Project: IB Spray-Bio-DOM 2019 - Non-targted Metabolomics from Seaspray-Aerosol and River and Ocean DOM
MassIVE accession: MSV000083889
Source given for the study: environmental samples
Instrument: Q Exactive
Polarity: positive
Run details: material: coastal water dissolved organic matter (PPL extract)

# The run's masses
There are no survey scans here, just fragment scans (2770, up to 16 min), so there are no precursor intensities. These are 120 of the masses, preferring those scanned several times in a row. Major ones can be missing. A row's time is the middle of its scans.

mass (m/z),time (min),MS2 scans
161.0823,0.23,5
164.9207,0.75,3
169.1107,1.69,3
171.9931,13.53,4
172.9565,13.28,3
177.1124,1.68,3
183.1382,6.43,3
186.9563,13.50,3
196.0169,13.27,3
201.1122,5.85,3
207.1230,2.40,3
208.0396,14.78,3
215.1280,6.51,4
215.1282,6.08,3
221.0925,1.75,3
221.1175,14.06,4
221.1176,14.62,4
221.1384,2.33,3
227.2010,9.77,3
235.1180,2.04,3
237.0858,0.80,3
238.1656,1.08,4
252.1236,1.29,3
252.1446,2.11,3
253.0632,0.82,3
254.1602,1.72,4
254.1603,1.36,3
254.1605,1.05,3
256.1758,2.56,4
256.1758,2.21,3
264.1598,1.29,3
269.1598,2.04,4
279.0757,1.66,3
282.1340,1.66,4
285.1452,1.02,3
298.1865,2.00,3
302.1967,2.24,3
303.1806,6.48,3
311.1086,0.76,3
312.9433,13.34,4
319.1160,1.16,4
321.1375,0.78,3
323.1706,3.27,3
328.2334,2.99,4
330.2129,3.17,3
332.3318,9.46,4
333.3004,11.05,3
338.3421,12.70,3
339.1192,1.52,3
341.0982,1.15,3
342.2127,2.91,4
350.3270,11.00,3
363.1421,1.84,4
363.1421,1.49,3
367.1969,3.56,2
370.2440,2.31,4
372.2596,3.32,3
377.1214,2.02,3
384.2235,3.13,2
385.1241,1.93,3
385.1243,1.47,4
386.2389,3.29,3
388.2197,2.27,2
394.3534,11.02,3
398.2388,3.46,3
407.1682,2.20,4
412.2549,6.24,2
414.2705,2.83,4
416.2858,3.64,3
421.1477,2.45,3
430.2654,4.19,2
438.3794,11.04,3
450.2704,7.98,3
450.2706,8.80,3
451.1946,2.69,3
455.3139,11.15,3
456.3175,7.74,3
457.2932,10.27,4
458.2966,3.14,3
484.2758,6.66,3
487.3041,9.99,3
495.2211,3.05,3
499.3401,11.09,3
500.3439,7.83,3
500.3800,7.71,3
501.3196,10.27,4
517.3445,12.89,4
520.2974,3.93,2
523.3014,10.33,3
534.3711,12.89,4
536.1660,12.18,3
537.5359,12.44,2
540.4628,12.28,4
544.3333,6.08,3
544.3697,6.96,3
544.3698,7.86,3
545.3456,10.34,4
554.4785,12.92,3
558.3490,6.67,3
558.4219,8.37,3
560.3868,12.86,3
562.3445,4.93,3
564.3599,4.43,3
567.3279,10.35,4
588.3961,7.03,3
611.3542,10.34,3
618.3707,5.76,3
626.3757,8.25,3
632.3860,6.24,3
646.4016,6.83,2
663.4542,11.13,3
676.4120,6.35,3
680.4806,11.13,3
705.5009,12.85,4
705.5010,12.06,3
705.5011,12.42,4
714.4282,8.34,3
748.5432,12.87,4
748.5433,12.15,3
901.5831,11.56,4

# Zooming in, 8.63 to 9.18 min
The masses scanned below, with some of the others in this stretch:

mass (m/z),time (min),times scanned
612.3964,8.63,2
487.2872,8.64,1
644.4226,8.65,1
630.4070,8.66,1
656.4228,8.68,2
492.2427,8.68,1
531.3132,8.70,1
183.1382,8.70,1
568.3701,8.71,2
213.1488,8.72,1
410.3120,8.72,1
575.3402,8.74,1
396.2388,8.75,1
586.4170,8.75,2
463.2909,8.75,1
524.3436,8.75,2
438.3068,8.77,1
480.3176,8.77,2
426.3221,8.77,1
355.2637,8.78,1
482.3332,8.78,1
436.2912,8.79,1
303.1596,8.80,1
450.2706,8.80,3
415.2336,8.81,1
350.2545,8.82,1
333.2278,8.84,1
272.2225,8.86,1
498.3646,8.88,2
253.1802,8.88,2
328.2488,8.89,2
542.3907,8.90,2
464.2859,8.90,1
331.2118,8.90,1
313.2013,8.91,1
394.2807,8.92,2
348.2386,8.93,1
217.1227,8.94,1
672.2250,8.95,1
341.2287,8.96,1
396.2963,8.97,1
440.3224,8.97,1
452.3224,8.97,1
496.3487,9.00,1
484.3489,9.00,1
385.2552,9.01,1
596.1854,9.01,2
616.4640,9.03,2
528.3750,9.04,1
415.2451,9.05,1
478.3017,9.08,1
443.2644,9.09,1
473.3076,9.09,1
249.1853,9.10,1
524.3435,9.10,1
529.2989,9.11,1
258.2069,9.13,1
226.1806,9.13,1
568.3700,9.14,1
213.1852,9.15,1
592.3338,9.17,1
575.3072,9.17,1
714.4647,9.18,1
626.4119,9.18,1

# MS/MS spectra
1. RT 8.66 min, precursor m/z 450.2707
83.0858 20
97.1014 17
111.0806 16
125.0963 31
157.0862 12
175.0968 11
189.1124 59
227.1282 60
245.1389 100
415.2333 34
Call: Ion formula probably C21H40NO9+.
Fragment ions:
  83.0858: C6H11+
  97.1014: C7H13+
  111.0806: C7H11O+
  125.0963: C8H13O+
  157.0862: C8H13O3+
  175.0968: C8H15O4+
  189.1124: C9H17O4+
  227.1282: C12H19O4+
  245.1389: C12H21O5+
  415.2333: C21H35O8+

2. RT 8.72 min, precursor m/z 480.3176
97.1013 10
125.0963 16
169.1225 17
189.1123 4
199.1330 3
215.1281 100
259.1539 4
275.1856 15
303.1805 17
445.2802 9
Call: Ion C23H46NO9+, likely [M+NH4]+ of C23H42O9; structure open.
Fragment ions:
  97.1013: C7H13+
  125.0963: C8H13O+
  169.1225: C10H17O2+
  189.1123: C9H17O4+
  215.1281: C11H19O4+
  259.1539: C13H23O5+
  275.1856: C14H27O5+
  303.1805: C15H27O6+
  445.2802: C23H41O8+

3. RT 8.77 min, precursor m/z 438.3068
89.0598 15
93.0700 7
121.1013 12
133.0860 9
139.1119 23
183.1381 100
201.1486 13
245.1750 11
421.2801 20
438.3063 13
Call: Ion C21H44NO8+, likely [M+NH4]+ of C21H40O8; structure open.
Fragment ions:
  89.0598: C4H9O2+
  93.0700: C7H9+
  121.1013: C9H13+
  139.1119: C9H15O+
  183.1381: C11H19O2+
  201.1486: C11H21O3+
  245.1750: C13H25O4+
  421.2801: C21H41O8+
  438.3063: precursor

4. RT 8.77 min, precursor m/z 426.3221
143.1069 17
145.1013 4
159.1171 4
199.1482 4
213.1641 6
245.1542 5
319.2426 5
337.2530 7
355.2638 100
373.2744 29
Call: Level 2: cholic acid | C24H40O5 | [M+NH4]+ | CC(CCC(=O)O)C1CCC2C3C(O)CC4CC(O)CCC4(C)C3CC(O)C12C.
Fragment ions:
  145.1013: C11H13+
  159.1171: C12H15+
  199.1482: C15H19+
  213.1641: C16H21+
  337.2530: C24H33O+
  355.2638: C24H35O2+
  373.2744: C24H37O3+

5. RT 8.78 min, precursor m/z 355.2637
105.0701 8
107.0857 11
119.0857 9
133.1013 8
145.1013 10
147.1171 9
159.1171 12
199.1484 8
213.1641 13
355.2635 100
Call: Composition C24H35O2+; not identified further. Class: Steroids and steroid derivatives.
Fragment ions:
  105.0701: C8H9+
  107.0857: C8H11+
  119.0857: C9H11+
  145.1013: C11H13+
  147.1171: C11H15+
  159.1171: C12H15+
  199.1484: C15H19+
  213.1641: C16H21+
  355.2635: precursor

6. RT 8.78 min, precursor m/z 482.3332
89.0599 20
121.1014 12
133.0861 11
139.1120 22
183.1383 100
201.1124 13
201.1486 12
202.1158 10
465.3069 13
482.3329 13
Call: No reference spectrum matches. Tentative formulas, best first: C23H48NO9+ 0.89. Top candidate: [M+NH4]+ of C23H44O9. If C23H48NO9+: fragment formulas: 465.3069 C23H45O9+, 201.1486 C11H21O3+, 201.1124 C10H17O4+, 183.1383 C11H19O2+, 139.1120 C9H15O+, 121.1014 C9H13+, 89.0599 C4H9O2+. Neutral losses: NH3 to 465.3069.

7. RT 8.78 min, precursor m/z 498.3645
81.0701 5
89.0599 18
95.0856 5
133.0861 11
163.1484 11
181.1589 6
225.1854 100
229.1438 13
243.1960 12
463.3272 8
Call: Ion C24H52NO9+, likely [M+NH4]+ of C24H48O9; structure open. Class: Fatty Acyls.
Fragment ions:
  81.0701: C6H9+
  89.0599: C4H9O2+
  95.0856: C7H11+
  163.1484: C12H19+
  181.1589: C12H21O+
  225.1854: C14H25O2+
  229.1438: C12H21O4+
  243.1960: C14H27O3+
  463.3272: C24H47O8+

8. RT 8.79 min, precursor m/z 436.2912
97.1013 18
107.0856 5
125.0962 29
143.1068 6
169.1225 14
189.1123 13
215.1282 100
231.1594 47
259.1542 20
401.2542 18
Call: Ion C21H42NO8+, likely [M+NH4]+ of C21H38O8; structure open.
Fragment ions:
  97.1013: C7H13+
  107.0856: C8H11+
  125.0962: C8H13O+
  143.1068: C8H15O2+
  169.1225: C10H17O2+
  189.1123: C9H17O4+
  215.1282: C11H19O4+
  231.1594: C12H23O4+
  259.1542: C13H23O5+
  401.2542: C21H37O7+

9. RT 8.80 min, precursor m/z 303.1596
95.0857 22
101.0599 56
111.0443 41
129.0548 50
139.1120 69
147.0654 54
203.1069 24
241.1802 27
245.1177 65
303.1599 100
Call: Composition C18H23O4+; not identified further.
Fragment ions:
  95.0857: C7H11+
  101.0599: C5H9O2+
  111.0443: C6H7O2+
  129.0548: C6H9O3+
  139.1120: C9H15O+
  147.0654: C6H11O4+
  203.1069: C13H15O2+
  245.1177: C15H17O3+
  303.1599: precursor

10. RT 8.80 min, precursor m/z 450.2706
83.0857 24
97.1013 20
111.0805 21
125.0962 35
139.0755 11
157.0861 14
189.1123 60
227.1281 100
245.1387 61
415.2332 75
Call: Ion formula probably C21H40NO9+.
Fragment ions:
  83.0857: C6H11+
  97.1013: C7H13+
  111.0805: C7H11O+
  125.0962: C8H13O+
  139.0755: C8H11O2+
  157.0861: C8H13O3+
  189.1123: C9H17O4+
  227.1281: C12H19O4+
  245.1387: C12H21O5+
  415.2332: C21H35O8+

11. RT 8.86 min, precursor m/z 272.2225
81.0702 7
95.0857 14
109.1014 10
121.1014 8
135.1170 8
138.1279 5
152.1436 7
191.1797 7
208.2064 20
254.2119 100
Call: Ion C15H30NO3+, likely [M+H]+ of C15H29NO3; structure open.
Fragment ions:
  81.0702: C6H9+
  95.0857: C7H11+
  109.1014: C8H13+
  121.1014: C9H13+
  135.1170: C10H15+
  138.1279: C9H16N+
  152.1436: C10H18N+
  191.1797: C14H23+
  208.2064: C14H26N+
  254.2119: C15H28NO2+
Structure candidates for C15H29NO3 [M+H]+, most likely first:
  15-amino-15-oxopentadecanoic acid, NC(=O)CCCCCCCCCCCCCC(=O)O (in silico) (0.16)
  something else (0.84)

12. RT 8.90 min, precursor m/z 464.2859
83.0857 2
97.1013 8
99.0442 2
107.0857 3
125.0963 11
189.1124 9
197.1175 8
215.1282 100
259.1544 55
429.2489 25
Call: Ion formula probably C22H42NO9+.
Fragment ions:
  97.1013: C7H13+
  125.0963: C8H13O+
  189.1124: C9H17O4+
  197.1175: C11H17O3+
  215.1282: C11H19O4+
  259.1544: C13H23O5+
  429.2489: C22H37O8+
Structure candidates for C22H38O9 [M+NH4]+, most likely first:
  O=C(O)CCCCCCCC(=O)OCCOCCOC(=O)CCCCCCCC(=O)O (0.17)
  CC(=O)C(C)COCC(C)C(=O)OCCOCCOC(=O)C(C)COCC(C)C(C)=O (0.05)
  CCC(CC(C)(C)C(=O)OCCOCCOC(=O)C(C)(CC)CC(C)C(=O)O)C(=O)O (0.04)
  something else (0.74)

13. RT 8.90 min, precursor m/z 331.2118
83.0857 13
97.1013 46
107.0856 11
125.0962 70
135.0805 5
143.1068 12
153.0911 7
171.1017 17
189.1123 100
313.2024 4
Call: Ion C17H31O6+, likely [M+H]+ of C17H30O6; structure open.
Fragment ions:
  83.0857: C6H11+
  97.1013: C7H13+
  107.0856: C8H11+
  125.0962: C8H13O+
  135.0805: C9H11O+
  143.1068: C8H15O2+
  153.0911: C9H13O2+
  171.1017: C9H15O3+
  189.1123: C9H17O4+
Structure candidates for C17H30O6 [M+H]+, most likely first:
  O=C(O)CCCCCCCOC(=O)CCCCCCCC(=O)O (in silico) (0.10)
  something else (0.90)

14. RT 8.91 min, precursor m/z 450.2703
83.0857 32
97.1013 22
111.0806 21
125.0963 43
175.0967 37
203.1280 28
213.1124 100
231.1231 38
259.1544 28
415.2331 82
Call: Ion C21H40NO9+, likely [M+NH4]+ of C21H36O9; structure open.
Fragment ions:
  83.0857: C6H11+
  97.1013: C7H13+
  111.0806: C7H11O+
  125.0963: C8H13O+
  175.0967: C8H15O4+
  203.1280: C10H19O4+
  213.1124: C11H17O4+
  231.1231: C11H19O5+
  259.1544: C13H23O5+
  415.2331: C21H35O8+

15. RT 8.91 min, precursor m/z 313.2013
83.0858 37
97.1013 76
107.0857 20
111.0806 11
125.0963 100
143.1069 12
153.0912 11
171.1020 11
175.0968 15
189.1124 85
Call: Elutes with scan 13, and the two masses fit one molecule, C17H30O6, as [M+H]+ there and [M+H-H2O]+ here. The ion is then C17H29O5+.
Fragment ions:
  83.0858: C6H11+
  97.1013: C7H13+
  107.0857: C8H11+
  111.0806: C7H11O+
  125.0963: C8H13O+
  143.1069: C8H15O2+
  153.0912: C9H13O2+
  171.1020: C9H15O3+
  175.0968: C8H15O4+
  189.1124: C9H17O4+

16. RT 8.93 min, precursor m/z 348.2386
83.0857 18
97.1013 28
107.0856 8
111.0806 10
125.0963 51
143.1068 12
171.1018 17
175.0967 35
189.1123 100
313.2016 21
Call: Appears at about the same time as scan 13, and together they fit one molecule, C17H30O6, as [M+H]+ there and [M+NH4]+ here. So this ion is probably C17H34NO6+.
Fragment ions:
  83.0857: C6H11+
  97.1013: C7H13+
  107.0856: C8H11+
  111.0806: C7H11O+
  125.0963: C8H13O+
  143.1068: C8H15O2+
  171.1018: C9H15O3+
  175.0967: C8H15O4+
  189.1123: C9H17O4+
  313.2016: C17H29O5+

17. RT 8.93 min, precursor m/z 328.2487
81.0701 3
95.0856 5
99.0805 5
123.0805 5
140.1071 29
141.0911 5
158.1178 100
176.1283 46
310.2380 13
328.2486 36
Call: C18H33NO4, [M+H]+: CC(C)CC1NC(=O)CCCCCCCC(C)OC(=O)CC1O or an isomer (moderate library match).
Fragment ions:
  123.0805: C8H11O+
  140.1071: C8H14NO+
  158.1178: C8H16NO2+
  176.1283: C8H18NO3+
  310.2380: C18H32NO3+
  328.2486: precursor

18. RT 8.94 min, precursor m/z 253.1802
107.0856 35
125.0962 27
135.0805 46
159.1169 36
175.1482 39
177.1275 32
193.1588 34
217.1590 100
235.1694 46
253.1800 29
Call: Ion C15H25O3+, likely [M+H]+ of C15H24O3; structure open.
Fragment ions:
  107.0856: C8H11+
  125.0962: C8H13O+
  135.0805: C9H11O+
  159.1169: C12H15+
  175.1482: C13H19+
  177.1275: C12H17O+
  193.1588: C13H21O+
  217.1590: C15H21O+
  235.1694: C15H23O2+
  253.1800: precursor

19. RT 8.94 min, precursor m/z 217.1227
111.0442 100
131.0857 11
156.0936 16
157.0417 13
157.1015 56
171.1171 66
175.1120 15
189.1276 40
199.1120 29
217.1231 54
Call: Composition C14H17O2+; not identified further.
Fragment ions:
  111.0442: C6H7O2+
  131.0857: C10H11+
  156.0936: C12H12+•
  157.1015: C12H13+
  171.1171: C13H15+
  175.1120: C12H15O+
  189.1276: C13H17O+
  199.1120: C14H15O+
  217.1231: precursor

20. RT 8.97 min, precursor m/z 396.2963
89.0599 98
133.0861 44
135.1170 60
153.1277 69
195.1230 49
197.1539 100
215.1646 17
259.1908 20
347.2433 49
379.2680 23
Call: Ion C19H42NO7+, likely [M+NH4]+ of C19H38O7; structure open. Class: Fatty Acyls.
Fragment ions:
  89.0599: C4H9O2+
  135.1170: C10H15+
  153.1277: C10H17O+
  195.1230: C8H19O5+
  197.1539: C12H21O2+
  215.1646: C12H23O3+
  347.2433: C18H35O6+
Structure candidates for C19H38O7 [M+NH4]+, most likely first:
  COC(=O)CCCCCCCCCOCCOCCOCCOCCO (in silico) (0.10)
  something else (0.90)

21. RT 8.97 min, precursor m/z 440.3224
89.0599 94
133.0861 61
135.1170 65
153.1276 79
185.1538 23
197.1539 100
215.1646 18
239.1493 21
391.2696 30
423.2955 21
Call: Ion C21H46NO8+, likely [M+NH4]+ of C21H42O8; structure open.
Fragment ions:
  89.0599: C4H9O2+
  135.1170: C10H15+
  153.1276: C10H17O+
  185.1538: C11H21O2+
  197.1539: C12H21O2+
  215.1646: C12H23O3+
  239.1493: C10H23O6+
  391.2696: C20H39O7+
  423.2955: C21H43O8+

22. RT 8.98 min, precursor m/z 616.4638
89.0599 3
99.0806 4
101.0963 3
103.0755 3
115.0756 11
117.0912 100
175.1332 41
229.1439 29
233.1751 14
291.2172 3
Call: [M+NH4]+ of C30H62O11: PPG (10), CC(O)COC(C)COC(C)COC(C)COC(C)COC(C)COC(C)COC(C)COC(C)COC(C)CO, or an isomer much like it.
Fragment ions:
  99.0806: C6H11O+
  115.0756: C6H11O2+
  117.0912: C6H13O2+
  175.1332: C9H19O3+
  229.1439: C12H21O4+
  233.1751: C12H25O4+
Structure candidates for C30H62O11 [M+NH4]+, most likely first:
  PPG (10), CC(O)COC(C)COC(C)COC(C)COC(C)COC(C)COC(C)COC(C)COC(C)COC(C)CO (0.47)
  CC(O)COC(C)COC(C)COC(C)COC(C)COCC(C)OCC(C)OCC(C)OCC(C)OCC(C)O (0.10)
  something else (0.43)

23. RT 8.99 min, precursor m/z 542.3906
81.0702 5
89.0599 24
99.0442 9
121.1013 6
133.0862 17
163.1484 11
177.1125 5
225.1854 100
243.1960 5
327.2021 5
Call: Ion C26H56NO10+, likely [M+NH4]+ of C26H52O10; structure open. Class: Fatty Acyls.
Fragment ions:
  81.0702: C6H9+
  89.0599: C4H9O2+
  99.0442: C5H7O2+
  121.1013: C9H13+
  163.1484: C12H19+
  225.1854: C14H25O2+
  243.1960: C14H27O3+
  327.2021: C14H31O8+
Structure candidates for C26H52O10 [M+NH4]+, most likely first:
  O=C(CCCCCCCCCCCO)OCCOCCOCCOCCOCCOCCOCCO (in silico) (0.12)
  something else (0.88)

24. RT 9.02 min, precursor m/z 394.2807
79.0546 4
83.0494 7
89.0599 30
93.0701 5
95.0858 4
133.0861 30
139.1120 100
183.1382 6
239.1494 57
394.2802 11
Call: Ion formula probably C19H40NO7+.
Fragment ions:
  83.0494: C5H7O+
  89.0599: C4H9O2+
  93.0701: C7H9+
  139.1120: C9H15O+
  183.1382: C11H19O2+
  239.1494: C10H23O6+
  394.2802: precursor

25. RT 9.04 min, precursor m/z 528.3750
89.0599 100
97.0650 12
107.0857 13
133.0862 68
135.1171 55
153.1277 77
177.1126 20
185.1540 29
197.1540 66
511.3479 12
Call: Ion C25H54NO10+, likely [M+NH4]+ of C25H50O10; structure open. Class: Fatty Acyls.
Fragment ions:
  89.0599: C4H9O2+
  97.0650: C6H9O+
  107.0857: C8H11+
  135.1171: C10H15+
  153.1277: C10H17O+
  185.1540: C11H21O2+
  197.1540: C12H21O2+
  511.3479: C25H51O10+
Structure candidates for C25H50O10 [M+NH4]+, most likely first:
  COC(=O)CCCCCCCCCOCCOCCOCCOCCOCCOCCOCCO (in silico) (0.12)
  something else (0.88)

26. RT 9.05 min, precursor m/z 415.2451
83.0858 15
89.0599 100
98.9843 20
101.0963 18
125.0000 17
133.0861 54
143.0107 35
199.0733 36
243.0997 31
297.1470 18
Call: Likely bis(2-butoxyethyl) 2-(3-hydroxybutoxy)ethyl phosphate, CCCCOCCOP(=O)(OCCOCCCC)OCCOCCC(C)O or a close isomer (C18H39O8P, [M+H]+). Class: Organic phosphoric acids and derivatives. This scan alone may not settle the call.
Fragment ions:
  83.0858: C6H11+
  89.0599: C4H9O2+
  98.9843: H4O4P+
  101.0963: C6H13O+
  125.0000: C2H6O4P+
  143.0107: C2H8O5P+
  199.0733: C6H16O5P+
  243.0997: C8H20O6P+
  297.1470: C12H26O6P+
Structure candidates for C18H39O8P [M+H]+, most likely first:
  bis(2-butoxyethyl) 2-(3-hydroxybutoxy)ethyl phosphate, CCCCOCCOP(=O)(OCCOCCCC)OCCOCCC(C)O (0.47)
  bis(2-butoxyethyl) 2-(4-hydroxybutoxy)ethyl phosphate, CCCCOCCOP(=O)(OCCOCCCC)OCCOCCCCO (0.08)
  bis(2-butoxyethyl) 2-(1-hydroxybutoxy)ethyl phosphate, CCCCOCCOP(=O)(OCCOCCCC)OCCOC(O)CCC (0.04)
  bis(2-butoxyethyl) 2-(2-hydroxybutoxy)ethyl phosphate, CCCCOCCOP(=O)(OCCOCCCC)OCCOCC(O)CC (in silico) (0.03)
  something else (0.38)

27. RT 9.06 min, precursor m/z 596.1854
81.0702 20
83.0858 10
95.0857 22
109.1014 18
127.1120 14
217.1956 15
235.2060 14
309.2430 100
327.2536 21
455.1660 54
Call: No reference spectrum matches. No confident formula. Neutral losses: C2H8NO4P to 455.1660. By mass alone: 127.1120 C8H15O+, 109.1014 C8H13+, 95.0857 C7H11+, 83.0858 C6H11+, 81.0702 C6H9+.

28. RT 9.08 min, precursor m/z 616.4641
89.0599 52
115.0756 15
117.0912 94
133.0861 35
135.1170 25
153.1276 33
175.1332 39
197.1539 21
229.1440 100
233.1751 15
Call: Likely PPG (10), CC(O)COC(C)COC(C)COC(C)COC(C)COC(C)COC(C)COC(C)COC(C)COC(C)CO or a close isomer (C30H62O11, [M+NH4]+).
Fragment ions:
  89.0599: C4H9O2+
  115.0756: C6H11O2+
  117.0912: C6H13O2+
  135.1170: C10H15+
  153.1276: C10H17O+
  175.1332: C9H19O3+
  197.1539: C12H21O2+
  229.1440: C12H21O4+
  233.1751: C12H25O4+
Structure candidates for C30H62O11 [M+NH4]+, most likely first:
  PPG (10), CC(O)COC(C)COC(C)COC(C)COC(C)COC(C)COC(C)COC(C)COC(C)COC(C)CO (0.44)
  CC(O)COC(C)COC(C)COC(C)COC(C)COCC(C)OCC(C)OCC(C)OCC(C)OCC(C)O (0.05)
  something else (0.51)

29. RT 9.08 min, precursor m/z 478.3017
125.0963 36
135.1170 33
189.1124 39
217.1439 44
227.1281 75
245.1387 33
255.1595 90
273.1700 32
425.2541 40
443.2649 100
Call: Ion formula probably C23H44NO9+.
Fragment ions:
  125.0963: C8H13O+
  135.1170: C10H15+
  189.1124: C9H17O4+
  217.1439: C11H21O4+
  227.1281: C12H19O4+
  245.1387: C12H21O5+
  255.1595: C14H23O4+
  273.1700: C14H25O5+
  425.2541: C23H37O7+
  443.2649: C23H39O8+

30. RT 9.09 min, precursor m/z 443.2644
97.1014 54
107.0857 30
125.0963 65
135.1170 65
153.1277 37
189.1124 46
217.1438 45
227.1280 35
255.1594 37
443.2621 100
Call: Composition C23H39O8+; not identified further. May be an in-source fragment.
Fragment ions:
  97.1014: C7H13+
  107.0857: C8H11+
  125.0963: C8H13O+
  135.1170: C10H15+
  153.1277: C10H17O+
  189.1124: C9H17O4+
  217.1438: C11H21O4+
  227.1280: C12H19O4+
  255.1594: C14H23O4+
  443.2621: precursor

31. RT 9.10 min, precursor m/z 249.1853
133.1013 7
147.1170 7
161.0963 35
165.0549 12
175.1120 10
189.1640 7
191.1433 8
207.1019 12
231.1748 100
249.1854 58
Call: Ion C16H25O2+, likely [M+H]+ of C16H24O2; structure open.
Fragment ions:
  147.1170: C11H15+
  161.0963: C11H13O+
  175.1120: C12H15O+
  189.1640: C14H21+
  191.1433: C13H19O+
  231.1748: C16H23O+
  249.1854: precursor
Structure candidates for C16H24O2 [M+H]+, most likely first:
  CC1=C2CC3CC(CO)C(C)C2(CC1=O)C3(C)C (0.12)
  CCCC1CCC2=C(CCC3(C)C2=CCC3O)O1 (0.08)
  CC1(C)CCCC2(C)C1=CC(=O)C1(C)OCCC21 (0.04)
  something else (0.76)

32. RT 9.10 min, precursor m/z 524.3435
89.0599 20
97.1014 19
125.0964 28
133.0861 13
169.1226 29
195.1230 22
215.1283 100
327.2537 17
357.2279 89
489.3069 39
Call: Ion C25H50NO10+, likely [M+NH4]+ of C25H46O10; structure open.
Fragment ions:
  89.0599: C4H9O2+
  97.1014: C7H13+
  125.0964: C8H13O+
  169.1226: C10H17O2+
  195.1230: C8H19O5+
  215.1283: C11H19O4+
  327.2537: C19H35O4+
  489.3069: C25H45O9+

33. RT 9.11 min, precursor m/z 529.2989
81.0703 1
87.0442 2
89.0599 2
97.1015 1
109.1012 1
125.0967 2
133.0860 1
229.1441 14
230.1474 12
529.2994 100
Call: Appears at about the same time as scan 32, and together they fit one molecule, C25H46O10, as [M+NH4]+ there and [M+Na]+ here. That would make the ion C25H46NaO10+.
Fragment ions:
  81.0703: C6H9+
  87.0442: C4H7O2+
  89.0599: C4H9O2+
  97.1015: C7H13+
  109.1012: C8H13+
  125.0967: C8H13O+
  229.1441: C12H21O4+
  529.2994: precursor

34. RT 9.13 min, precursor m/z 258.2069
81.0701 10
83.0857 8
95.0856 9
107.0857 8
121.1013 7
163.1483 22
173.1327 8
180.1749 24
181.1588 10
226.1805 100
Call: Composition C14H28NO3+; not identified further. Class: Fatty Acyls.
Fragment ions:
  81.0701: C6H9+
  83.0857: C6H11+
  95.0856: C7H11+
  107.0857: C8H11+
  121.1013: C9H13+
  163.1483: C12H19+
  173.1327: C13H17+
  180.1749: C12H22N+
  181.1588: C12H21O+
  226.1805: C13H24NO2+

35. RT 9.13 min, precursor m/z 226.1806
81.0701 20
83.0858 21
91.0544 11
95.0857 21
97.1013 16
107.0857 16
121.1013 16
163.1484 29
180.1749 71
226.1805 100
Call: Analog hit: Brassylic acid | O=C(O)CCCCCCCCCCCC(=O)O | [M+H-H2O]+ | delta -0.9840 | +HN -O. That gives C13H24NO2+. Likely change: O replaced by NH (such as acid to amide). Treat the relationship as a lead only.
Fragment ions:
  81.0701: C6H9+
  83.0858: C6H11+
  91.0544: C7H7+
  95.0857: C7H11+
  97.1013: C7H13+
  107.0857: C8H11+
  121.1013: C9H13+
  163.1484: C12H19+
  180.1749: C12H22N+
  226.1805: precursor

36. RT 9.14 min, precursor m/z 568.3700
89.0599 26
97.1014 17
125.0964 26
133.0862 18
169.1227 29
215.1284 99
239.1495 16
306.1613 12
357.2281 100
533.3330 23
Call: Ion C27H54NO11+, likely [M+NH4]+ of C27H50O11; structure open.
Fragment ions:
  89.0599: C4H9O2+
  97.1014: C7H13+
  125.0964: C8H13O+
  169.1227: C10H17O2+
  215.1284: C11H19O4+
  239.1495: C10H23O6+
  306.1613: C21H22O2+•
  533.3330: C27H49O10+

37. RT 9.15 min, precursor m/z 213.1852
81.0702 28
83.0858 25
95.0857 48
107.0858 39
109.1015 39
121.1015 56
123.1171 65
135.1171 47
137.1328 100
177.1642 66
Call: Ion C13H25O2+, likely [M+H]+ of C13H24O2; structure open.
Fragment ions:
  81.0702: C6H9+
  83.0858: C6H11+
  95.0857: C7H11+
  107.0858: C8H11+
  109.1015: C8H13+
  123.1171: C9H15+
  135.1171: C10H15+
  137.1328: C10H17+
  177.1642: C13H21+

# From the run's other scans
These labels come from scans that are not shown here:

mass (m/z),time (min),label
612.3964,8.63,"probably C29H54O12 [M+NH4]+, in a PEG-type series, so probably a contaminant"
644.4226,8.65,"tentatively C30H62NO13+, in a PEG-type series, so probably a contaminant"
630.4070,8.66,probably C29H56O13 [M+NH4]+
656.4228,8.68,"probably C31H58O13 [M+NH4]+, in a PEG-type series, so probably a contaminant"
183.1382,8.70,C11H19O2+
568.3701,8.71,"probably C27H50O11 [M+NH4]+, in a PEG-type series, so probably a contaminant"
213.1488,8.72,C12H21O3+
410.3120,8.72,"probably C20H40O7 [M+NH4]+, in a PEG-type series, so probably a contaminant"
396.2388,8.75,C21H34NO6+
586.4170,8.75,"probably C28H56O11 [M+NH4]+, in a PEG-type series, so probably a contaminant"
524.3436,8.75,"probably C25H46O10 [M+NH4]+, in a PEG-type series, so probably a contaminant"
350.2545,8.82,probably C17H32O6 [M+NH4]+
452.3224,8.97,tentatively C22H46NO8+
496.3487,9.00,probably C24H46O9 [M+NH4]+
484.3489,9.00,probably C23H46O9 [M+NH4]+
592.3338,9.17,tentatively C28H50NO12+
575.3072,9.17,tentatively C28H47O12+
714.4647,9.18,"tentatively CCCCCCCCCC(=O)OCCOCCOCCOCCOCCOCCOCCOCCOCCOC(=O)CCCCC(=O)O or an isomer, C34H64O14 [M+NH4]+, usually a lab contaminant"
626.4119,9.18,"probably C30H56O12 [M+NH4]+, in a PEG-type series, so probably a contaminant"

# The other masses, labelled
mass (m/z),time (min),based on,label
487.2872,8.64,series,"likely a PEG-type polymer or detergent, one of a series with steps of C2H4O"
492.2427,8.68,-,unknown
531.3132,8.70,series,"likely a PEG-type polymer or detergent, one of a series with steps of C2H4O"
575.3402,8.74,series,"likely a PEG-type polymer or detergent, one of a series with steps of C2H4O"
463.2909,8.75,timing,"probably [M+H]+ of the molecule that gives 480.3176 (C23H42O9), in a PEG-type series, so probably a contaminant"
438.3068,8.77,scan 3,probably C21H40O8 [M+NH4]+
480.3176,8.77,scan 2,"probably C23H42O9 [M+NH4]+, in a PEG-type series, so probably a contaminant"
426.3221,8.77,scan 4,"putatively cholic acid, C24H40O5 [M+NH4]+"
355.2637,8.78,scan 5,C24H35O2+
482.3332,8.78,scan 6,unknown
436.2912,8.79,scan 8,"probably C21H38O8 [M+NH4]+, in a PEG-type series, so probably a contaminant"
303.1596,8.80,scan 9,C18H23O4+
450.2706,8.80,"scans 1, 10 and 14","probably C21H36O9 [M+NH4]+, in a PEG-type series, so probably a contaminant"
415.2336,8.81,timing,"probably [M+H-H2O]+ of the molecule that gives 450.2706 (C21H36O9), in a PEG-type series, so probably a contaminant"
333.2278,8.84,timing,probably [M+H]+ of the molecule that gives 350.2545 (C17H32O6)
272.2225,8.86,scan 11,probably C15H29NO3 [M+H]+
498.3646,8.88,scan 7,"probably C24H48O9 [M+NH4]+, in a PEG-type series, so probably a contaminant"
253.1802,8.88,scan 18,probably C15H24O3 [M+H]+
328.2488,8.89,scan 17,"tentatively CC(C)CC1NC(=O)CCCCCCCC(C)OC(=O)CC1O or an isomer, C18H33NO4 [M+H]+"
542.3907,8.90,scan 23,"probably C26H52O10 [M+NH4]+, in a PEG-type series, so probably a contaminant"
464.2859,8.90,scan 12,tentatively C22H42NO9+
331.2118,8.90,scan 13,probably C17H30O6 [M+H]+
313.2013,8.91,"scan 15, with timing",probably [M+H-H2O]+ of the molecule that gives 331.2118 (C17H30O6)
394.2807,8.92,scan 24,tentatively C19H40NO7+
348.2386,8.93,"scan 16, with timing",probably [M+NH4]+ of the molecule that gives 331.2118 (C17H30O6)
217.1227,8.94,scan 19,C14H17O2+
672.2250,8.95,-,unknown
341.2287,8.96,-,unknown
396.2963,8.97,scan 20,probably C19H38O7 [M+NH4]+
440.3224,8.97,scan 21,probably C21H42O8 [M+NH4]+
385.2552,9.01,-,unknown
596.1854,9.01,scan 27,unknown
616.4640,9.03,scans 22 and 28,"PPG (10) or an isomer, C30H62O11 [M+NH4]+, usually a lab contaminant"
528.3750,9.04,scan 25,probably C25H50O10 [M+NH4]+
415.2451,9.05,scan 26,"likely bis(2-butoxyethyl) 2-(3-hydroxybutoxy)ethyl phosphate or an isomer, C18H39O8P [M+H]+, usually a lab contaminant"
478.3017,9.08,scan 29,tentatively C23H44NO9+
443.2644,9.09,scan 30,C23H39O8+
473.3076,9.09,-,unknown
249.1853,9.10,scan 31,probably C16H24O2 [M+H]+
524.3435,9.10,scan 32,"probably C25H46O10 [M+NH4]+, in a PEG-type series, so probably a contaminant"
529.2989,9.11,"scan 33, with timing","probably [M+Na]+ of the molecule that gives 524.3435 (C25H46O10), in a PEG-type series, so probably a contaminant"
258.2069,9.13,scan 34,C14H28NO3+
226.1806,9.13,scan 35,C13H24NO2+
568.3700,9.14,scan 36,"probably C27H50O11 [M+NH4]+, in a PEG-type series, so probably a contaminant"
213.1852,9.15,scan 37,probably C13H24O2 [M+H]+

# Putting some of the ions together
- At 8.77 min, 2 masses probably come from one molecule, C23H42O9, in a PEG-type series, so probably a contaminant: 480.3176 [M+NH4]+ and 463.2909 [M+H]+.
- At 8.80 min, 2 masses probably come from one molecule, C21H36O9, in a PEG-type series, so probably a contaminant: 450.2706 [M+NH4]+ and 415.2336 [M+H-H2O]+.
- At 8.82 min, 2 masses probably come from one molecule, C17H32O6: 350.2545 [M+NH4]+ and 333.2278 [M+H]+.
- At 8.90 min, 3 masses probably come from one molecule, C17H30O6: 331.2118 [M+H]+, 348.2386 [M+NH4]+ and 313.2013 [M+H-H2O]+.
- At 9.10 min, 2 masses probably come from one molecule, C25H46O10, in a PEG-type series, so probably a contaminant: 524.3435 [M+NH4]+ and 529.2989 [M+Na]+.